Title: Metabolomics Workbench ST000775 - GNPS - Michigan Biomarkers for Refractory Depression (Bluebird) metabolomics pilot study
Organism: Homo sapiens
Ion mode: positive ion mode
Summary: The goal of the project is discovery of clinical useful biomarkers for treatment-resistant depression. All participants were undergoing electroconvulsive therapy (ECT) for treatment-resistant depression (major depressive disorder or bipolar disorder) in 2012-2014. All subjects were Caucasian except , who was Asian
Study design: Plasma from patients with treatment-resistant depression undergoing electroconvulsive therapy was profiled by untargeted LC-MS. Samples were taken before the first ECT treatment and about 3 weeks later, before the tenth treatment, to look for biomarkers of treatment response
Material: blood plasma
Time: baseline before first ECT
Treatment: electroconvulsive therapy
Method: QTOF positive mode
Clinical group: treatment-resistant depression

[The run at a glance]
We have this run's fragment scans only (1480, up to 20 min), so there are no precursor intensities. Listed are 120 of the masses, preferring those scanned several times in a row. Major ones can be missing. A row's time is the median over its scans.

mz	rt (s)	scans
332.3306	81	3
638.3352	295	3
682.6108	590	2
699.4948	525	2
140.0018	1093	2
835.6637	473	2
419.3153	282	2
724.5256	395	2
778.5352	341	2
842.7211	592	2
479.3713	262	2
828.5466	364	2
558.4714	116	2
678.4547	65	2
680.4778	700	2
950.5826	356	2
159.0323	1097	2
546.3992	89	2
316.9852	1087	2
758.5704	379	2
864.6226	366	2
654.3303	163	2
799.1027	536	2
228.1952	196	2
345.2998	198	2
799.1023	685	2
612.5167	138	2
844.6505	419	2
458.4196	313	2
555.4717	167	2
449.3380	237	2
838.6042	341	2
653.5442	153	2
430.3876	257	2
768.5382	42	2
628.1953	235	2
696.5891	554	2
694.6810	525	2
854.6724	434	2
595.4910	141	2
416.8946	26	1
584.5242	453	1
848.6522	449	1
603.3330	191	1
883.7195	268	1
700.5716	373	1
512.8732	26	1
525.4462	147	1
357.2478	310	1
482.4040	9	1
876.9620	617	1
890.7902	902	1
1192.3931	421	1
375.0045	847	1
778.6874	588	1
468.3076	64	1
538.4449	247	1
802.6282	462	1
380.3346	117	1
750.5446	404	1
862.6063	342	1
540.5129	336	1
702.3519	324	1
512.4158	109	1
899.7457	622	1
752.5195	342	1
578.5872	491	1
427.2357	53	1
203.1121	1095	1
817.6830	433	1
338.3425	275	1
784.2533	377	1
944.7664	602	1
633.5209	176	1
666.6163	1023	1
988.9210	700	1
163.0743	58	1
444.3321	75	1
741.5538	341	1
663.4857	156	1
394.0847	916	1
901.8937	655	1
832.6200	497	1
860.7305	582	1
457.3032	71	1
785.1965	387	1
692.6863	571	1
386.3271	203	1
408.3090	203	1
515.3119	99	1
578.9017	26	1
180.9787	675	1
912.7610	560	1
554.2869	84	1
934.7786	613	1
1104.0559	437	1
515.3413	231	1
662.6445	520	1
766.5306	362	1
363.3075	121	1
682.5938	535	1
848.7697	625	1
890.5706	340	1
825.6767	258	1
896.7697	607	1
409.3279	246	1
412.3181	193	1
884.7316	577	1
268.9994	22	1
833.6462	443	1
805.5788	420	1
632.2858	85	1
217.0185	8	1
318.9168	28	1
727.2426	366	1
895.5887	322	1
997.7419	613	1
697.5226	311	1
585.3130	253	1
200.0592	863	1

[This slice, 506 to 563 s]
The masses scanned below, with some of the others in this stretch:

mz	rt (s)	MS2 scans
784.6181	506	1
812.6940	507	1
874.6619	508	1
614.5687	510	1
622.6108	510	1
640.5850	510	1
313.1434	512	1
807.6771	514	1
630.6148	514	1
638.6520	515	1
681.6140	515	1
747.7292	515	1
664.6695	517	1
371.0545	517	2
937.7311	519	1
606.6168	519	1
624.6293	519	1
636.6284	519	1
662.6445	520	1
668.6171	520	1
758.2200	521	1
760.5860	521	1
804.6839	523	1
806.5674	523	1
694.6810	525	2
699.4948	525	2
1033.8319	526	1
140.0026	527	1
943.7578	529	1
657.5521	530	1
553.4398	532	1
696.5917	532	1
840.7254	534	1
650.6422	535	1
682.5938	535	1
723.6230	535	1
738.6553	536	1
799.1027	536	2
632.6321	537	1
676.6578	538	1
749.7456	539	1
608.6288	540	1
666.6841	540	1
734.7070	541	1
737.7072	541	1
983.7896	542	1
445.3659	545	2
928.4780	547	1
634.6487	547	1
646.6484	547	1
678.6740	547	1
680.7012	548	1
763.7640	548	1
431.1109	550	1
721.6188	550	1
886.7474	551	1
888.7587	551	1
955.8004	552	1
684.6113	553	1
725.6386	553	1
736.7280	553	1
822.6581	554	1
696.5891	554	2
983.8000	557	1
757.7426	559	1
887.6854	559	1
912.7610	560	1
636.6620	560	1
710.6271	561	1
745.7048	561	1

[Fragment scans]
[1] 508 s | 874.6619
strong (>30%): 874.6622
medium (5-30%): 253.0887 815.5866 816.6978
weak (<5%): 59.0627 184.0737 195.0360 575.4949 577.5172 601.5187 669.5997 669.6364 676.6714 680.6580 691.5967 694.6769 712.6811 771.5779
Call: Ion formula probably C50H94NNaO7P+.

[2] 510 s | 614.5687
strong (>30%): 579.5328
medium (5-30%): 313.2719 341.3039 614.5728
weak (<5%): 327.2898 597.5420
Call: Ion C37H76NO5+, likely [M+NH4]+ of C37H72O5; structure open. Confidence 0.90. Likely class: Glycerolipids.
Peaks:
614.5728 C37H76NO5+ precursor
579.5328 C37H71O4+
341.3039 C21H41O3+
313.2719 C19H37O3+

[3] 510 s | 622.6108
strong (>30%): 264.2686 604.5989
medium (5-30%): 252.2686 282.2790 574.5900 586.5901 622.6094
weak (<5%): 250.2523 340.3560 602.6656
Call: ceramide; Cer 18:1;O2/22:0; C40H79NO3; [M+H]+.
Peaks:
622.6094 C40H80NO3+ precursor
604.5989 C40H78NO2+
586.5901 C40H76NO+
574.5900 C39H76NO+
282.2790 C18H36NO+
264.2686 C18H34N+
252.2686 C17H34N+

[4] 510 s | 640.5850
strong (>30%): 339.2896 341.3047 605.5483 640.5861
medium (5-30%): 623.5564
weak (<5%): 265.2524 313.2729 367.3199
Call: The fragments point to diacylglycerol: DG 18:0_18:1, C39H74O5, [M+NH4]+.
Peaks:
640.5861 C39H78NO5+ precursor
605.5483 C39H73O4+
341.3047 C21H41O3+
339.2896 C21H39O3+

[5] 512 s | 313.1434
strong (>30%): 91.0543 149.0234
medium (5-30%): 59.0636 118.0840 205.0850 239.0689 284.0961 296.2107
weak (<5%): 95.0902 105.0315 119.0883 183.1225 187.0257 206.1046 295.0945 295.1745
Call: Likely Benzyl butyl phthalate, CCCCOC(=O)c1ccccc1C(=O)OCc1ccccc1 or a close isomer (C19H20O4, [M+H]+). Confidence 0.79. Likely class: Benzene and substituted derivatives.
Structure candidates for C19H20O4 [M+H]+, most likely first:
Benzyl butyl phthalate, CCCCOC(=O)c1ccccc1C(=O)OCc1ccccc1, p=0.44
other, p=0.56
Peaks:
239.0689 C15H11O3+
205.0850 C12H13O3+
149.0234 C8H5O3+
91.0543 C7H7+

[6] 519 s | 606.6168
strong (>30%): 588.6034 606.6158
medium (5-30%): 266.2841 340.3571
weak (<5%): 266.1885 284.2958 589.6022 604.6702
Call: The ion is C40H80NO2+. Confidence 1.00. Likely class: Sphingolipids.
Structure candidates for C40H79NO2 [M+H]+, most likely first:
N-[(E,2S,3R)-3-hydroxyoctadec-4-en-2-yl]docosanamide, CCCCCCCCCCCCCC=CC(O)C(C)NC(=O)CCCCCCCCCCCCCCCCCCCCC, p=0.43
CCCCCCCCCCCCCC=CC(O)CCNC(=O)CCCCCCCCCCCCCCCCCCCCC (in silico), p=0.03
CCCCCCCCCCCCCC=CCC(CO)NC(=O)CCCCCCCCCCCCCCCCCCCCC (in silico), p=0.03
other, p=0.51
Peaks:
606.6158 C40H80NO2+ precursor
340.3571 C22H46NO+
284.2958 C18H38NO+
266.2841 C18H36N+

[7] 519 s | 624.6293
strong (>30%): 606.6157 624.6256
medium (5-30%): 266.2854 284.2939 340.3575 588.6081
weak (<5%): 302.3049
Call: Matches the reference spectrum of Cer 40:0;O2: C40H81NO3, ion [M+H]+. (ceramide).
Peaks:
624.6256 C40H82NO3+ precursor
606.6157 C40H80NO2+
588.6081 C40H78NO+
340.3575 C22H46NO+
302.3049 C18H40NO2+
284.2939 C18H38NO+
266.2854 C18H36N+

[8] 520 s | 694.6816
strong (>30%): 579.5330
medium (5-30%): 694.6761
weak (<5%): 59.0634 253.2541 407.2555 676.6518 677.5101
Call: Reads as inorganic or metal-containing ion. Confidence 0.80.

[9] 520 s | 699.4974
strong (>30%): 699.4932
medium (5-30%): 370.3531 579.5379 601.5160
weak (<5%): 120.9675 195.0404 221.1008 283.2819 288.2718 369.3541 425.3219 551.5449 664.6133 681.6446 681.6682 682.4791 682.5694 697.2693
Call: Ion formula probably C37H73NaO8P+. This scan alone may not settle the call.

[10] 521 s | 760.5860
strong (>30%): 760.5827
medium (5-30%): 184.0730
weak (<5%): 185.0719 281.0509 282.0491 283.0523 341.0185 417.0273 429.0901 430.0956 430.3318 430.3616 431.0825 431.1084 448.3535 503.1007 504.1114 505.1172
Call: [M+H]+ of PC 34:1, C42H82NO8P (rule-based lipid annotation).
Peaks:
760.5827 C42H83NO8P+ precursor
448.3535 C24H51NO4P+
184.0730 C5H15NO4P+

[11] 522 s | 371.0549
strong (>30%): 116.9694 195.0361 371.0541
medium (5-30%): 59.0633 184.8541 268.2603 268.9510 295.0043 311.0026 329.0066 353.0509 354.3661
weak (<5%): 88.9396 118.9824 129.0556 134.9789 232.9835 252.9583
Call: Reads as metal adduct ion. This scan alone may not settle the call. Confidence 0.71.

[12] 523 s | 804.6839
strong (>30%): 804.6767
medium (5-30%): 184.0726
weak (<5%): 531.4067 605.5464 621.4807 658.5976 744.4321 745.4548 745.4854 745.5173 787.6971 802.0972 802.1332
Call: Lipid: PC O-38:0 (C46H94NO7P, [M+H]+). Sum composition; the individual chains are not resolved.
Peaks:
804.6767 C46H95NO7P+ precursor
184.0726 C5H15NO4P+

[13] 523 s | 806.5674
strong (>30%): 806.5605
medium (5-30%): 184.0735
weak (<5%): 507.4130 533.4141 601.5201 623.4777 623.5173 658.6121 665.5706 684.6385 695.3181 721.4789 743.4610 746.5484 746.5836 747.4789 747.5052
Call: phosphatidylcholine; PC 38:6; C46H80NO8P; [M+H]+.
Peaks:
746.5484 C44H77NO6P+
721.4789 C41H70O8P+
658.6121 C43H80NO3+
623.4777 C37H68O5P+
601.5201 C39H69O4+
533.4141 C33H58O3P+
184.0735 C5H15NO4P+

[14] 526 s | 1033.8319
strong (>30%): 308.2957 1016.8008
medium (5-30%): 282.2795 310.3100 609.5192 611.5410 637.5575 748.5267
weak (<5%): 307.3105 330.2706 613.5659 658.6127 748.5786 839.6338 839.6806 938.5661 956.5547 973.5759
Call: Ion formula probably C61H114N2O8P+. Confidence 0.65.
Structure candidates for C61H110NO8P [M+NH4]+, most likely first:
CCC=CCC=CCC=CCC=CCC=CCCCCCCCCCCCCCCCCCCCCCC(=O)OCC(O)COP(=O)(O)OCCNC(=O)CCCCCCCCCC=CCCCCCC, p=0.14
CCCCC=CCCCCCCCCCCCCOCC(COP(=O)(O)OCCNC(=O)CCCCCCCCCC=CCCCCCC)OC(=O)CCCC=CCC=CCC=CCC=CCCCCC, p=0.12
other, p=0.74
Peaks:
1016.8008 C61H111NO8P+
748.5267 C43H75NO7P+
310.3100 C20H40NO+
308.2957 C20H38NO+
282.2795 C18H36NO+

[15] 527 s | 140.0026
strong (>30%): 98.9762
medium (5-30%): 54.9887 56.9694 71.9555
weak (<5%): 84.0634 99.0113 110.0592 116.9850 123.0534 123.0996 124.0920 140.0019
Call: Reads as inorganic or metal-containing ion. Confidence 0.80.

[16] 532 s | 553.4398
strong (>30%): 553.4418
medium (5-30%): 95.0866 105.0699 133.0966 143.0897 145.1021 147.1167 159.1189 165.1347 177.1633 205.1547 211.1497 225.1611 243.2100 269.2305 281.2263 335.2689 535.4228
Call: Ion formula probably C40H57O+.

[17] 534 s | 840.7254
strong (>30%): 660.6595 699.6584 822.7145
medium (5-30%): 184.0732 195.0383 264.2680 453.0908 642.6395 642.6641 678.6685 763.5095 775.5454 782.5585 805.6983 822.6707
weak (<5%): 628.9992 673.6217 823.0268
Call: Ion C50H98NO8+, likely [M+H]+ of C50H97NO8; structure open. Confidence 0.88. Likely class: Sphingolipids.
Peaks:
822.7145 C50H96NO7+
805.6983 C50H93O7+
660.6595 C48H84+•
642.6395 C40H84NO4+
264.2680 C18H34N+

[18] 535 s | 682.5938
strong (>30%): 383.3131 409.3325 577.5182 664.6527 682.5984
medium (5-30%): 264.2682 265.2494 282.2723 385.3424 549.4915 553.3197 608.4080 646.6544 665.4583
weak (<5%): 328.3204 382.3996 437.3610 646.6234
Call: Ion formula probably C41H80NO6+. This scan alone may not settle the call. Confidence 0.78.
Peaks:
682.5984 C41H80NO6+ precursor
577.5182 C37H69O4+
437.3610 C27H49O4+
409.3325 C25H45O4+
383.3131 C23H43O4+
328.3204 C20H42NO2+
264.2682 C18H34N+

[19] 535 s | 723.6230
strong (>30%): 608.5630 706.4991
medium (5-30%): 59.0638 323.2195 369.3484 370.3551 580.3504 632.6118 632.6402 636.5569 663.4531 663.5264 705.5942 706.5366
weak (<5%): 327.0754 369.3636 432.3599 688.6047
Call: Ion formula probably C43H83N2O6+. This ion alone may not settle the call.

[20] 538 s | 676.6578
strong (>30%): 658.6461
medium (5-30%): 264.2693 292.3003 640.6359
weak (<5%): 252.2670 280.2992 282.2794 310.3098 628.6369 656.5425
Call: A weak lead: Cer 44:2;O2, C44H85NO3, [M+H]+. Confidence 0.99.
Peaks:
658.6461 C44H84NO2+
640.6359 C44H82NO+
310.3098 C20H40NO+
292.3003 C20H38N+
264.2693 C18H34N+

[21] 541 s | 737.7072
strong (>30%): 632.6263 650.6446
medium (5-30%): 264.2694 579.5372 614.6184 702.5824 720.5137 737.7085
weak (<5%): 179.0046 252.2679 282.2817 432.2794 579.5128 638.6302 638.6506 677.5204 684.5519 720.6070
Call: Ranked ion formulas (unconfirmed): C46H93N2O4+ 0.08. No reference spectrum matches.

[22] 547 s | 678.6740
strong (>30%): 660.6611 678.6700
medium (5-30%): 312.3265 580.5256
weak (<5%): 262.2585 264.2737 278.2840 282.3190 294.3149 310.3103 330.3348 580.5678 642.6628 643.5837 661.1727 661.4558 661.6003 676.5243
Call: Ranked ion formulas (unconfirmed): C44H88NO3+ 0.96. The first would be C44H87NO3 as [M+H]+. Under C44H88NO3+: fragment formulas: 660.6611 C44H86NO2+, 312.3265 C20H42NO+, 310.3103 C20H40NO+, 278.2840 C19H36N+. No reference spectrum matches.

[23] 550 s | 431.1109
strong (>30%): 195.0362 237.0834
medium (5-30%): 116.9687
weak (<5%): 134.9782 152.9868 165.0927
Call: Ranked ion formulas (unconfirmed): C21H18F3N4OS+ 0.21. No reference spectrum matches.

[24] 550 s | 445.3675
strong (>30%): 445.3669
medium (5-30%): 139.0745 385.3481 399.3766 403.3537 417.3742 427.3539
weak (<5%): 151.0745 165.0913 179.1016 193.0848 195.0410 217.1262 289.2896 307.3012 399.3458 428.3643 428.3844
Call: Ion formula probably C29H49O3+.

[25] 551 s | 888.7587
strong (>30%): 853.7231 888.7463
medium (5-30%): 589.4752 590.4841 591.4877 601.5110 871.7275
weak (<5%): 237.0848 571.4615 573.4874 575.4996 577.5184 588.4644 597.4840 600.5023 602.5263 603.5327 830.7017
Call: The ion is C55H102NO7+. Confidence 0.95. Likely class: Glycerolipids. This scan alone may not settle the call.
Peaks:
853.7231 C55H97O6+
603.5327 C39H71O4+
601.5110 C38H67NO4+•
600.5023 C38H66NO4+
591.4877 C36H65NO5+•
588.4644 C36H62NO5+
577.5184 C37H69O4+
575.4996 C37H67O4+
573.4874 C37H65O4+

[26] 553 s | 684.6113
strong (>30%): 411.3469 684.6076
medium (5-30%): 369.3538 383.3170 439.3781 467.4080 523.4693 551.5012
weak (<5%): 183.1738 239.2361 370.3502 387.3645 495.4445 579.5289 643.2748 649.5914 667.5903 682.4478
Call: [M+NH4]+ of TG 38:0, C41H78O6 (rule-based lipid annotation). Only the total of carbons and double bonds is known.
Peaks:
684.6076 C41H82NO6+ precursor
551.5012 C35H67O4+
523.4693 C33H63O4+
495.4445 C31H59O4+
467.4080 C29H55O4+
439.3781 C27H51O4+
411.3469 C25H47O4+
383.3170 C23H43O4+
369.3538 C27H45+

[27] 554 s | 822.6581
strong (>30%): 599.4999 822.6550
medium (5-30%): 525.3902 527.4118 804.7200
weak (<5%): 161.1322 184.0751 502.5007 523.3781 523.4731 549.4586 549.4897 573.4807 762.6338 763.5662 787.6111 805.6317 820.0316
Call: Ion C52H88NO6+, likely [M+NH4]+ of C52H84O6; structure open. Confidence 0.85. Likely class: Glycerolipids.
Peaks:
822.6550 C52H88NO6+ precursor
805.6317 C52H85O6+
599.4999 C39H67O4+
527.4118 C34H55O4+
523.3781 C34H51O4+
502.5007 C34H64NO+
184.0751 C12H10NO+
161.1322 C12H17+

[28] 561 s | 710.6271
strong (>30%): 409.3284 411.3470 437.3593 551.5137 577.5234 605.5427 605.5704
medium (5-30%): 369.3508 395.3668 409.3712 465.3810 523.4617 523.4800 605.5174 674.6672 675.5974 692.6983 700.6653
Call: The ion is C43H84NO6+.

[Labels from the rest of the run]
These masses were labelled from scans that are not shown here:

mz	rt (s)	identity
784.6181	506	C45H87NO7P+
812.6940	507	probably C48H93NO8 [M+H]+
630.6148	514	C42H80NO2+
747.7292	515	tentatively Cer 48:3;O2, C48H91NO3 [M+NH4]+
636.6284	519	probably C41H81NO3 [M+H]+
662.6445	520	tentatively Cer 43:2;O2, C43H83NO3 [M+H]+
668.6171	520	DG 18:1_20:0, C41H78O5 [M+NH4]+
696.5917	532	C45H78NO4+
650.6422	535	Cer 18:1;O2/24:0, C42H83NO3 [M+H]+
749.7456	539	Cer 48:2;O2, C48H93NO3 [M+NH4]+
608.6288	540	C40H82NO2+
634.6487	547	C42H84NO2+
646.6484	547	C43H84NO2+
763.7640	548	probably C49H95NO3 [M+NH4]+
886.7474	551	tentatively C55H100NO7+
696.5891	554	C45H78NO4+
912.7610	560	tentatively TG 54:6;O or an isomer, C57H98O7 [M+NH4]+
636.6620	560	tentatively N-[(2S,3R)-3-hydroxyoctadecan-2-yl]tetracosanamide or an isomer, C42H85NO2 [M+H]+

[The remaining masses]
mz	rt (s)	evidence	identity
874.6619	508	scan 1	tentatively C50H94NNaO7P+
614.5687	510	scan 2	probably C37H72O5 [M+NH4]+
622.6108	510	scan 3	Cer 18:1;O2/22:0, C40H79NO3 [M+H]+
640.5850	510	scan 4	DG 18:0_18:1, C39H74O5 [M+NH4]+
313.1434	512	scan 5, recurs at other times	likely Benzyl butyl phthalate or an isomer, C19H20O4 [M+H]+, usually a lab contaminant (perhaps background, or a peak's tail)
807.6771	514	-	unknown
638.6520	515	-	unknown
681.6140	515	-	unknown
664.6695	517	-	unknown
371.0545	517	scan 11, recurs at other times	probably a metal adduct ion (perhaps background, or a peak's tail)
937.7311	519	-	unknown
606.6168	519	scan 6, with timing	probably [M+H-H2O]+ of the molecule that gives 624.6293 (putatively Cer 40:0;O2)
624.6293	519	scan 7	putatively Cer 40:0;O2, C40H81NO3 [M+H]+
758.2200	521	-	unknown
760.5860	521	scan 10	PC 34:1, C42H82NO8P [M+H]+
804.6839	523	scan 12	PC O-38:0, C46H94NO7P [M+H]+
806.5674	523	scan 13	PC 38:6, C46H80NO8P [M+H]+
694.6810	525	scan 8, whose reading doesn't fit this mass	unknown
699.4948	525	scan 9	tentatively C37H73NaO8P+
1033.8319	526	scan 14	tentatively C61H114N2O8P+
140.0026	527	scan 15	probably an inorganic or metal-containing ion
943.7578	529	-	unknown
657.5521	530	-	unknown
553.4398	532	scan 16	tentatively C40H57O+
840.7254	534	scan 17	probably C50H97NO8 [M+H]+
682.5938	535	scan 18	tentatively C41H80NO6+
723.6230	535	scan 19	tentatively C43H83N2O6+
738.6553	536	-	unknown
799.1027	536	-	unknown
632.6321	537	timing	probably [M+H-H2O]+ of the molecule that gives 650.6422 (Cer 18:1;O2/24:0)
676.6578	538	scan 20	tentatively Cer 44:2;O2, C44H85NO3 [M+H]+
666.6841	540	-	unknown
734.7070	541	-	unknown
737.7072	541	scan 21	unknown
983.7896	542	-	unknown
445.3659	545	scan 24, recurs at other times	tentatively C29H49O3+ (perhaps background, or a peak's tail)
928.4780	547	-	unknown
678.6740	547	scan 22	unknown
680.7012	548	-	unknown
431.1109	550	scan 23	unknown
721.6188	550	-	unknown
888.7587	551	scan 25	probably C55H102NO7+
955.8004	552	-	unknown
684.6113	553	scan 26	TG 38:0, C41H78O6 [M+NH4]+
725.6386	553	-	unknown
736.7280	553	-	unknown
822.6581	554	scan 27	probably C52H84O6 [M+NH4]+
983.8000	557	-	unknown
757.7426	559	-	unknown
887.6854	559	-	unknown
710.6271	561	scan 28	probably C43H84NO6+
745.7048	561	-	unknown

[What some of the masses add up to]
- At 519 s, 2 masses probably come from one molecule, putatively Cer 40:0;O2 (C40H81NO3): 624.6293 [M+H]+ and 606.6168 [M+H-H2O]+.
- At 535 s, 2 masses probably come from one molecule, Cer 18:1;O2/24:0 (C42H83NO3): 650.6422 [M+H]+ and 632.6321 [M+H-H2O]+.